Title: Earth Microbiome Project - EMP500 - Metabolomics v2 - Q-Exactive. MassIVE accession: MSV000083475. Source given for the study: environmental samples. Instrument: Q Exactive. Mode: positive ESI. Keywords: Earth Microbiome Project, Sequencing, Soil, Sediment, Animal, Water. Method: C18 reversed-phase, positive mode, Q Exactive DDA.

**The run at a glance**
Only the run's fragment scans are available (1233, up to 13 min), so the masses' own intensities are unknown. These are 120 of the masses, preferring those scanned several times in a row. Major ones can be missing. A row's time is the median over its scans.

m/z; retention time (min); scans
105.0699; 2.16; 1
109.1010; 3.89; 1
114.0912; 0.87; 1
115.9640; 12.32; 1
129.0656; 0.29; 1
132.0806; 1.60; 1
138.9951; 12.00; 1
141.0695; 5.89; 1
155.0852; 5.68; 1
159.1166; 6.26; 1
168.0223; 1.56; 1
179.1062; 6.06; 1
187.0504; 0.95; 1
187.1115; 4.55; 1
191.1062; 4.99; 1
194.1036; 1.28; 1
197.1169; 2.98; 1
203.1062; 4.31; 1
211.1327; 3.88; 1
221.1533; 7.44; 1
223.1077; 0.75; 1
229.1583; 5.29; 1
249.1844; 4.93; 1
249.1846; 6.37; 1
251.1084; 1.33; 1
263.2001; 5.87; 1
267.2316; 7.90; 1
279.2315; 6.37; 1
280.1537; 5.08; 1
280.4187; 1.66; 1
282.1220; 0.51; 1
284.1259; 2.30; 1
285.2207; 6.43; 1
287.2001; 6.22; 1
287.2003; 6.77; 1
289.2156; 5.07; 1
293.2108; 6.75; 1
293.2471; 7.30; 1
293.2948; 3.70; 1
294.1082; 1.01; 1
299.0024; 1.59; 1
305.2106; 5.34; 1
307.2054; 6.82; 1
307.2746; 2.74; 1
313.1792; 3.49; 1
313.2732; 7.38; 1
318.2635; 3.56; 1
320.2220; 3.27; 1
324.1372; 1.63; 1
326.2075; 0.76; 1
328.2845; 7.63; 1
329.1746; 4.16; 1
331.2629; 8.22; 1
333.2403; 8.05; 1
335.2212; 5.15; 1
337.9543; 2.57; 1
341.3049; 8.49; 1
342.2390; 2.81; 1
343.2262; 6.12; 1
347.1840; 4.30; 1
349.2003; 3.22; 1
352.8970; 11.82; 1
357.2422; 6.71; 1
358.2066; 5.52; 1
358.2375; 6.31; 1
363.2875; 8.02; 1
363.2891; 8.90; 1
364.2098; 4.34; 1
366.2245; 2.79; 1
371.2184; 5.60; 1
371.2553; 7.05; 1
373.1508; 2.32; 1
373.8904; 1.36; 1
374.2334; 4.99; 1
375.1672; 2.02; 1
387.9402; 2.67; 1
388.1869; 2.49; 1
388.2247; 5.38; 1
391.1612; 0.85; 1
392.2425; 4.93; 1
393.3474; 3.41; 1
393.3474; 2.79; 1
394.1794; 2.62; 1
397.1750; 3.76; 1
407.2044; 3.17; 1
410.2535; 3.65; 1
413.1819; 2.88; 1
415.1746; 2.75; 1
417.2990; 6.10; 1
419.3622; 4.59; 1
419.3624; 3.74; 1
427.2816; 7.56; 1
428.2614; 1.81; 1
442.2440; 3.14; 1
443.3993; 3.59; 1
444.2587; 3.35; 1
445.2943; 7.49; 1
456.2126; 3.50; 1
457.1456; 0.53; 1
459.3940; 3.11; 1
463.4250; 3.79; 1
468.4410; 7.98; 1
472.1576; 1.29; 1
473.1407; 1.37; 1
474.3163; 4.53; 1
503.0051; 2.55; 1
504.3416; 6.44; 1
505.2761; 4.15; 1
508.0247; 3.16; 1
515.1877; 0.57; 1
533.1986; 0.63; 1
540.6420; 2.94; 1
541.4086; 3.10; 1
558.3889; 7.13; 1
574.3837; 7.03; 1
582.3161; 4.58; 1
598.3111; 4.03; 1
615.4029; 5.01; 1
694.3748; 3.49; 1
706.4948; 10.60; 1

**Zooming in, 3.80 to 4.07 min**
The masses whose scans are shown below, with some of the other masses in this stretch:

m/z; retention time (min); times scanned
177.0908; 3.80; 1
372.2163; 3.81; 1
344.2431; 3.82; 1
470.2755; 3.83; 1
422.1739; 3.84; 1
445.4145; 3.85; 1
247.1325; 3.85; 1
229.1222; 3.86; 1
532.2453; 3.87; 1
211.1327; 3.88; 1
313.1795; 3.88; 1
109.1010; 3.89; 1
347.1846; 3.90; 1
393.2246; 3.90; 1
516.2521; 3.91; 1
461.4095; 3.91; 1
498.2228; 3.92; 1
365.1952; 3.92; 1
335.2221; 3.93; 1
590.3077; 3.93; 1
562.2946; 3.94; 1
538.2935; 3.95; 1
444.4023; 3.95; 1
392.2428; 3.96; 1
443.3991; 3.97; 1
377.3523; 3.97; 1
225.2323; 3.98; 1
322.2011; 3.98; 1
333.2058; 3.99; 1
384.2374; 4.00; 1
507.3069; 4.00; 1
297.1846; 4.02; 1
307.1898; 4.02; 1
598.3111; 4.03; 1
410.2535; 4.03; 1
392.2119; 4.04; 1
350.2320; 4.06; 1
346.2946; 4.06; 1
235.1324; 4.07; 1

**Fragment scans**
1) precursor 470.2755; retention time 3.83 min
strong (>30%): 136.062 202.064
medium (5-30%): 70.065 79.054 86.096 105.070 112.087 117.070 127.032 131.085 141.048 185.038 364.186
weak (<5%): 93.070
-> Low-mass fragments fit 136.062 C5H6N5+, 117.070 C9H9+, 112.087 C5H10N3+, 105.070 C8H9+, 86.096 C5H12N+, 79.054 C6H7+, 70.065 C4H8N+.

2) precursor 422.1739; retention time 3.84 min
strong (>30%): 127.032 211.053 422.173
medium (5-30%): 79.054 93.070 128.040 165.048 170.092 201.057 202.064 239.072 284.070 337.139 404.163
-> Ranked ion formulas (unconfirmed): C20H28N3O5S+, score 0.87. The first would be C20H27N3O5S as [M+H]+. Under C20H28N3O5S+: fragments: 404.163 C20H26N3O4S+, 284.070 C11H14N3O4S+, 170.092 C7H12N3O2+, 165.048 C8H9N2S+, 127.032 C5H7N2S+, 93.070 C7H9+, 79.054 C6H7+.

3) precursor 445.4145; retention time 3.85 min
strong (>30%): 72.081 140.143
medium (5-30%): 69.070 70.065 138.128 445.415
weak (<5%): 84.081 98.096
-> [M+H]+ of C29H52N2O; best candidate, uncertain: CC(C)=CCNCCCCN(CC=C(C)C)CC1C(C)=CCC2C(C)(C)C(O)CCC12C.
Candidates for C29H52N2O [M+H]+, with the chance of each:
CC(C)=CCNCCCCN(CC=C(C)C)CC1C(C)=CCC2C(C)(C)C(O)CCC12C (58%)
other (42%)
Peak assignments:
445.415 = C29H53N2O+ precursor
140.143 = C9H18N+
138.128 = C9H16N+
72.081 = C4H10N+
70.065 = C4H8N+
69.070 = C5H9+

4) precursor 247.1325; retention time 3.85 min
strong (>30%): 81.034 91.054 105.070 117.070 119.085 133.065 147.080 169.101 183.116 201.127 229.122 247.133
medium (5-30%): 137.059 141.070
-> The ion is C15H19O3+.
Peak assignments:
247.133 = C15H19O3+ precursor
229.122 = C15H17O2+ loss of H2O
201.127 = C14H17O+ loss of CH2O2
183.116 = C14H15+ loss of CH2O2 + H2O
169.101 = C13H13+ loss of C2H6O3
147.080 = C10H11O+
141.070 = C11H9+
137.059 = C8H9O2+
133.065 = C9H9O+
119.085 = C9H11+
117.070 = C9H9+
105.070 = C8H9+
91.054 = C7H7+
81.034 = C5H5O+

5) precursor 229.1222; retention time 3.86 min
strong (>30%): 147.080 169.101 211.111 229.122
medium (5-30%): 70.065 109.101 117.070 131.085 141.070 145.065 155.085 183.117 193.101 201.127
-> Mass differences fit H2O to 211.111, CO to 201.127, CH2O2 to 183.117, C2H4O2 to 169.101. Low-mass fragments fit 169.101 C13H13+, 155.085 C12H11+, 141.070 C11H9+, 117.070 C9H9+, 109.101 C8H13+, 70.065 C4H8N+.

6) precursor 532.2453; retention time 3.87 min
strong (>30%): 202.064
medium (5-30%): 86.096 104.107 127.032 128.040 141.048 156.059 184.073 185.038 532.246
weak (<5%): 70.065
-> Low-mass fragments fit 104.107 C5H14NO+, 86.096 C5H12N+.

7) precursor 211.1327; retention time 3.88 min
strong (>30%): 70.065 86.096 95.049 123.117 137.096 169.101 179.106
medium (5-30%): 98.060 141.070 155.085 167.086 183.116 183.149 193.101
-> Mass differences fit CH4O to 179.106. Low-mass fragments fit 137.096 C9H13O+, 123.117 C9H15+, 95.049 C6H7O+, 86.096 C5H12N+.

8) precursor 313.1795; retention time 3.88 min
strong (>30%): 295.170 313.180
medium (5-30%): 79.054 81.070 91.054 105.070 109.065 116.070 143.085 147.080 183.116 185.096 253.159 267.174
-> Mass differences fit CH2O2 to 267.174, C2H4O2 to 253.159. Low-mass fragments fit 143.085 C11H11+, 109.065 C7H9O+, 105.070 C8H9+, 91.054 C7H7+, 81.070 C6H9+, 79.054 C6H7+.

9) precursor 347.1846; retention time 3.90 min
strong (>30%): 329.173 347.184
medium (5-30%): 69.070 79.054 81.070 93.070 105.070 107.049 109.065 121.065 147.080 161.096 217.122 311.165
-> The ion is C20H27O5+.
Peak assignments:
347.184 = C20H27O5+ precursor
329.173 = C20H25O4+ loss of H2O
217.122 = C14H17O2+
161.096 = C11H13O+
147.080 = C10H11O+
121.065 = C8H9O+
109.065 = C7H9O+
107.049 = C7H7O+
105.070 = C8H9+
93.070 = C7H9+
81.070 = C6H9+
79.054 = C6H7+
69.070 = C5H9+

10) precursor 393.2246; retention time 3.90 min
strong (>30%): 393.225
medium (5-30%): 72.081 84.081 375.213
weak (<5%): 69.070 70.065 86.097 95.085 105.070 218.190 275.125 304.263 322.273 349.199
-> Mass differences fit H2O to 375.213. Low-mass fragments fit 105.070 C8H9+, 95.085 C7H11+, 86.097 C5H12N+, 84.081 C5H10N+, 72.081 C4H10N+, 70.065 C4H8N+, 69.070 C5H9+.

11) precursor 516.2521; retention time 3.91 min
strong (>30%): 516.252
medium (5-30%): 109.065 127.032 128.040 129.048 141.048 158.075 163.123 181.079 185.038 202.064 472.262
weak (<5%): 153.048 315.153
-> Mass differences fit CO2 to 472.262. Low-mass fragments fit 163.123 C10H15N2+, 109.065 C7H9O+. Ranked ion formulas (unconfirmed): C27H38N3O5S+, score 0.48.

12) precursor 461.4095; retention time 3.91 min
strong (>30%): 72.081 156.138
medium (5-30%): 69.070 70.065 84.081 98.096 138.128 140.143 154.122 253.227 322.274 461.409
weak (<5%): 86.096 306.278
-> Likely formula C29H52N2O2 ([M+H]+, ion C29H53N2O2+).
Peak assignments:
461.409 = C29H53N2O2+ precursor
322.274 = C20H36NO2+
253.227 = C15H29N2O+
156.138 = C9H18NO+
154.122 = C9H16NO+
140.143 = C9H18N+
138.128 = C9H16N+
98.096 = C6H12N+
86.096 = C5H12N+
84.081 = C5H10N+
72.081 = C4H10N+
70.065 = C4H8N+
69.070 = C5H9+

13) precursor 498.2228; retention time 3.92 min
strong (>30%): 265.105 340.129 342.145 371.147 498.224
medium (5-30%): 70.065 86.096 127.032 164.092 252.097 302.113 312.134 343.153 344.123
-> Low-mass fragments fit 86.096 C5H12N+, 70.065 C4H8N+.

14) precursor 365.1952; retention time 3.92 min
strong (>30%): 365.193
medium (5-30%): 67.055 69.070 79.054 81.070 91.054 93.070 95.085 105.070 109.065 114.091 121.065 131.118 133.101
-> Likely formula C20H28O6 ([M+H]+, ion C20H29O6+).
Peak assignments:
365.193 = C20H29O6+ precursor
133.101 = C10H13+
121.065 = C8H9O+
109.065 = C7H9O+
105.070 = C8H9+
95.085 = C7H11+
93.070 = C7H9+
91.054 = C7H7+
81.070 = C6H9+
79.054 = C6H7+
69.070 = C5H9+
67.055 = C5H7+

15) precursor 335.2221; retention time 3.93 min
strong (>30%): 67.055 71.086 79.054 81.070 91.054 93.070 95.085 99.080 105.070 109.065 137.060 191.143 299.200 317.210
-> C20H30O4, [M+H]+: 7-hydroxy-1,4a-dimethyl-9-oxo-7-propan-2-yl-2,3,4,4b,5,6,10,10a-octahydrophenanthrene-1-carboxylic acid or an isomer (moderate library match). CC(C)C1(O)C=C2C(=O)CC3C(C)(C(=O)O)CCCC3(C)C2CC1.
Peak assignments:
109.065 = C7H9O+
105.070 = C8H9+
95.085 = C7H11+
93.070 = C7H9+
91.054 = C7H7+
81.070 = C6H9+
79.054 = C6H7+
67.055 = C5H7+

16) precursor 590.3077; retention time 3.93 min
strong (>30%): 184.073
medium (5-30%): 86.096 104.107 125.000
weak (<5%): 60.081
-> Best ion formula, uncertain: C28H49NO10P+.
Peak assignments:
184.073 = C5H15NO4P+
125.000 = C2H6O4P+
104.107 = C5H14NO+
86.096 = C5H12N+

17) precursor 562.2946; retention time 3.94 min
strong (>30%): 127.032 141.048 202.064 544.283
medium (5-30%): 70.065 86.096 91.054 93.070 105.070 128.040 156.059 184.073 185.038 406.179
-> Mass differences fit H2O to 544.283. Low-mass fragments fit 105.070 C8H9+, 93.070 C7H9+, 91.054 C7H7+, 86.096 C5H12N+, 70.065 C4H8N+. Ranked ion formulas (unconfirmed): C29H44N3O6S+, score 0.38.

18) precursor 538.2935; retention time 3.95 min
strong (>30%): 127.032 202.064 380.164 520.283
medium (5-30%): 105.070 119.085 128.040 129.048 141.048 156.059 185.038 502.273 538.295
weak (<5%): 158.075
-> Best ion formula, uncertain: C27H44N3O6S+.
Peak assignments:
538.295 = C27H44N3O6S+ precursor
520.283 = C27H42N3O5S+ loss of H2O
502.273 = C27H40N3O4S+ loss of 2 H2O
380.164 = C18H26N3O4S+
158.075 = C6H12N3S+
156.059 = C6H10N3S+
141.048 = C6H9N2S+
129.048 = C5H9N2S+
127.032 = C5H7N2S+
119.085 = C9H11+
105.070 = C8H9+

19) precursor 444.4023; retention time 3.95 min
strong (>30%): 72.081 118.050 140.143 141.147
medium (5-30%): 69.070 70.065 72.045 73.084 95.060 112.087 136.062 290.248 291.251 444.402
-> Likely formula C29H50N2O ([M+H]+, ion C29H51N2O+). What was isolated is the M+1 isotope of that ion.

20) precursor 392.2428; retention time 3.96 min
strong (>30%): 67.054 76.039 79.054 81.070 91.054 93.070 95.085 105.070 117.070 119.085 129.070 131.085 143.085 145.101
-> Tentatively the lipid FA 20:5;O2 amide of glycine (C22H33NO5, [M+H]+).
Peak assignments:
145.101 = C11H13+
143.085 = C11H11+
129.070 = C10H9+
119.085 = C9H11+
117.070 = C9H9+
105.070 = C8H9+
95.085 = C7H11+
93.070 = C7H9+
91.054 = C7H7+
81.070 = C6H9+
79.054 = C6H7+
76.039 = C2H6NO2+
67.054 = C5H7+

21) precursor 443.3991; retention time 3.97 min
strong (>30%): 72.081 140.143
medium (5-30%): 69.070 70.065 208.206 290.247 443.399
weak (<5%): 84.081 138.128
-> Comes out with scan 12, and the two masses fit one molecule, C29H52N2O2, as [M+H]+ there and [M+H-H2O]+ here. So this ion is probably C29H51N2O+.
Candidates for C29H50N2O [M+H]+, with the chance of each:
CC(C)=CCNCCCCN(CC=C(C)C)CC1C(C)=CCC2C(C)(C)C(=O)CCC12C (53%)
other (47%)
Peak assignments:
443.399 = C29H51N2O+ precursor
290.247 = C19H32NO+
208.206 = C14H26N+
140.143 = C9H18N+
72.081 = C4H10N+
70.065 = C4H8N+
69.070 = C5H9+

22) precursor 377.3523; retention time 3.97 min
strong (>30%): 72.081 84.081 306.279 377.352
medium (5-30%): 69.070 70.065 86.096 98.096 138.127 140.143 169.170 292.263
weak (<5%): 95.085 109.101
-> Likely formula C24H44N2O ([M+H]+, ion C24H45N2O+).
Peak assignments:
377.352 = C24H45N2O+ precursor
306.279 = C20H36NO+ loss of C4H9N
292.263 = C19H34NO+ loss of C5H11N
169.170 = C10H21N2+
140.143 = C9H18N+
138.127 = C9H16N+
109.101 = C8H13+
98.096 = C6H12N+
95.085 = C7H11+
86.096 = C5H12N+
84.081 = C5H10N+
72.081 = C4H10N+
70.065 = C4H8N+
69.070 = C5H9+

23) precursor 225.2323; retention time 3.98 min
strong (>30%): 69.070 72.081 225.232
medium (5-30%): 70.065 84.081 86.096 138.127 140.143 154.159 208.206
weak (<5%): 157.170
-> Likely formula C14H28N2 ([M+H]+, ion C14H29N2+). Class: Organonitrogen compounds.
Peak assignments:
225.232 = C14H29N2+ precursor
208.206 = C14H26N+ loss of NH3
154.159 = C10H20N+ loss of C4H9N
140.143 = C9H18N+ loss of C5H11N
138.127 = C9H16N+ loss of C5H13N
86.096 = C5H12N+
84.081 = C5H10N+
72.081 = C4H10N+
70.065 = C4H8N+
69.070 = C5H9+

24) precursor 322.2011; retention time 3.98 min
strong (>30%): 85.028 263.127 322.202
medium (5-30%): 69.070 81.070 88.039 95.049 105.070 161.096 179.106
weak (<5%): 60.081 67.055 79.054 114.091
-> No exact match. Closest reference: Benzoyl-carnitine, C[N+](C)(C)CC(CC(=O)O)OC(=O)c1ccccc1 ([M]+ 266.1387), shifted by +56.0626 (+C4H8). That gives C18H28NO4+. Treat the relationship as a lead only.
Peak assignments:
322.202 = C18H28NO4+ precursor
263.127 = C15H19O4+ loss of C3H9N
179.106 = C11H15O2+
161.096 = C11H13O+
85.028 = C4H5O2+
60.081 = C3H10N+

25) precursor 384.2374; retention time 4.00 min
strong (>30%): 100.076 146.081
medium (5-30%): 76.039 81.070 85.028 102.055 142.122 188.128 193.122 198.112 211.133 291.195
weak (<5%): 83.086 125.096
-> Best ion formula, uncertain: C20H34NO6+.
Peak assignments:
291.195 = C18H27O3+ loss of C2H7NO3
211.133 = C12H19O3+
198.112 = C10H16NO3+
193.122 = C12H17O2+
188.128 = C9H18NO3+
146.081 = C6H12NO3+
142.122 = C8H16NO+
125.096 = C8H13O+
102.055 = C4H8NO2+
100.076 = C5H10NO+
85.028 = C4H5O2+
83.086 = C6H11+
81.070 = C6H9+
76.039 = C2H6NO2+

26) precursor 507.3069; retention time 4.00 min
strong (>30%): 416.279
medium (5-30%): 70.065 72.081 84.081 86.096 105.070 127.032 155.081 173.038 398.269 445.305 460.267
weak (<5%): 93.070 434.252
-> Low-mass fragments fit 155.081 C7H11N2O2+, 105.070 C8H9+, 86.096 C5H12N+, 84.081 C5H10N+, 72.081 C4H10N+, 70.065 C4H8N+. Ranked ion formulas (unconfirmed): C27H43N2O7+, score 0.10.

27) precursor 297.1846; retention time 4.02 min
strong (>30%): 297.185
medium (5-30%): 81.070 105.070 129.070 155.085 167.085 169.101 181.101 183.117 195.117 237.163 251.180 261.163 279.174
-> The ion is C20H25O2+.
Peak assignments:
297.185 = C20H25O2+ precursor
279.174 = C20H23O+ loss of H2O
261.163 = C20H21+ loss of 2 H2O
251.180 = C19H23+ loss of CH2O2
237.163 = C18H21+ loss of C2H4O2
195.117 = C15H15+
183.117 = C14H15+
181.101 = C14H13+
169.101 = C13H13+
167.085 = C13H11+
155.085 = C12H11+
129.070 = C10H9+
105.070 = C8H9+
81.070 = C6H9+

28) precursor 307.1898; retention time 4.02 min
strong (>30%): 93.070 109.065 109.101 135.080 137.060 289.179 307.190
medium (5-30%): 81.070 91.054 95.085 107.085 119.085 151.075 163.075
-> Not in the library, but it fragments like FA 18:4;O offset by +13.9793 = +O -H2. Likely C18H26O4, observed as [M+H]+. The scaffold is a hypothesis.
Peak assignments:
307.190 = C18H27O4+ precursor
289.179 = C18H25O3+ loss of H2O
163.075 = C10H11O2+
151.075 = C9H11O2+
137.060 = C8H9O2+
135.080 = C9H11O+
119.085 = C9H11+
109.101 = C8H13+
109.065 = C7H9O+
107.085 = C8H11+
95.085 = C7H11+
93.070 = C7H9+
91.054 = C7H7+
81.070 = C6H9+

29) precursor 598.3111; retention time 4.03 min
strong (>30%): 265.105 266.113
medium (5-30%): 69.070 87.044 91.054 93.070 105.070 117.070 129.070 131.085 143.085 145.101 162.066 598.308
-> Low-mass fragments fit 145.101 C11H13+, 143.085 C11H11+, 129.070 C10H9+, 117.070 C9H9+, 105.070 C8H9+, 93.070 C7H9+, 91.054 C7H7+, 87.044 C4H7O2+, 69.070 C5H9+. Ranked ion formulas (unconfirmed): C32H44N3O8+, score 0.22.

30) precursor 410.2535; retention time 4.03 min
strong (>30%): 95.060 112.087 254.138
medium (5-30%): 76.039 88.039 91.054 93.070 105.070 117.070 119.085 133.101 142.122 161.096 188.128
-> Best ion formula, uncertain: C22H36NO6+.
Peak assignments:
254.138 = C13H20NO4+
188.128 = C9H18NO3+
161.096 = C11H13O+
142.122 = C8H16NO+
133.101 = C10H13+
119.085 = C9H11+
117.070 = C9H9+
105.070 = C8H9+
93.070 = C7H9+
91.054 = C7H7+
88.039 = C3H6NO2+
76.039 = C2H6NO2+

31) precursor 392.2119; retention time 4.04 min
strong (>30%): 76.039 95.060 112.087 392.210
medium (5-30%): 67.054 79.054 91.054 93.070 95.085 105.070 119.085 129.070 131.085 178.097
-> Low-mass fragments fit 129.070 C10H9+, 119.085 C9H11+, 112.087 C5H10N3+, 105.070 C8H9+, 95.085 C7H11+, 95.060 C5H7N2+, 93.070 C7H9+, 91.054 C7H7+, 79.054 C6H7+, 76.039 C2H6NO2+, 67.054 C5H7+.

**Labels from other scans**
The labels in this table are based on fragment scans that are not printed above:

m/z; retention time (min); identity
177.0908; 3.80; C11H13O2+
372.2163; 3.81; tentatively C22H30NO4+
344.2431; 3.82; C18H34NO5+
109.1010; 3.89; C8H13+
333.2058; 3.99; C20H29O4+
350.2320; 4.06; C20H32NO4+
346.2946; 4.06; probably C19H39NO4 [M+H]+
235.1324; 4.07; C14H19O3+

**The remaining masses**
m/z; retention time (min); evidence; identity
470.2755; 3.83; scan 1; not assigned
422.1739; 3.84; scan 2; not assigned
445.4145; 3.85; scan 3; tentatively CC(C)=CCNCCCCN(CC=C(C)C)CC1C(C)=CCC2C(C)(C)C(O)CCC12C, C29H52N2O [M+H]+
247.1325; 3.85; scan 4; C15H19O3+
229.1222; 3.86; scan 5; not assigned
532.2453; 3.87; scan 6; not assigned
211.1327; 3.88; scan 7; not assigned
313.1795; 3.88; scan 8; not assigned
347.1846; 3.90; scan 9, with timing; probably [M+H-H2O]+ of the molecule that gives 365.1952 (C20H28O6)
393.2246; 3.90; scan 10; not assigned
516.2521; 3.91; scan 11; not assigned
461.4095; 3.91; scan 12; probably C29H52N2O2 [M+H]+
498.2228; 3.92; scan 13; not assigned
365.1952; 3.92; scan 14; probably C20H28O6 [M+H]+
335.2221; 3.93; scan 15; tentatively 7-hydroxy-1,4a-dimethyl-9-oxo-7-propan-2-yl-2,3,4,4b,5,6,10,10a-octahydrophenanthrene-1-carboxylic acid or an isomer, C20H30O4 [M+H]+
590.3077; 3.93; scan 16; tentatively C28H49NO10P+
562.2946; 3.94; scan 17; not assigned
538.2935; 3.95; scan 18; tentatively C27H44N3O6S+
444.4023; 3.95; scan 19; perhaps an isotope peak of C29H51N2O+
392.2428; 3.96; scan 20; tentatively FA 20:5;O2 amide of glycine, C22H33NO5 [M+H]+
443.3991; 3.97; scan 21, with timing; probably [M+H-H2O]+ of the molecule that gives 461.4095 (C29H52N2O2)
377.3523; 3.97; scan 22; probably C24H44N2O [M+H]+
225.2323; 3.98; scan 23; probably C14H28N2 [M+H]+
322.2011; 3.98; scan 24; C18H28NO4+
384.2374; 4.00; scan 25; tentatively C20H34NO6+
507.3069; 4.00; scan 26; not assigned
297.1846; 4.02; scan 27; C20H25O2+
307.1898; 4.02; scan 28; probably C18H26O4 [M+H]+
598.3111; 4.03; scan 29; not assigned
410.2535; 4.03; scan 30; tentatively C22H36NO6+
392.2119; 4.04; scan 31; not assigned

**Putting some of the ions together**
- At 3.91 min, 2 masses probably come from one molecule, C29H52N2O2: 461.4095 [M+H]+ and 443.3991 [M+H-H2O]+.
- At 3.92 min, 2 masses probably come from one molecule, C20H28O6: 365.1952 [M+H]+ and 347.1846 [M+H-H2O]+.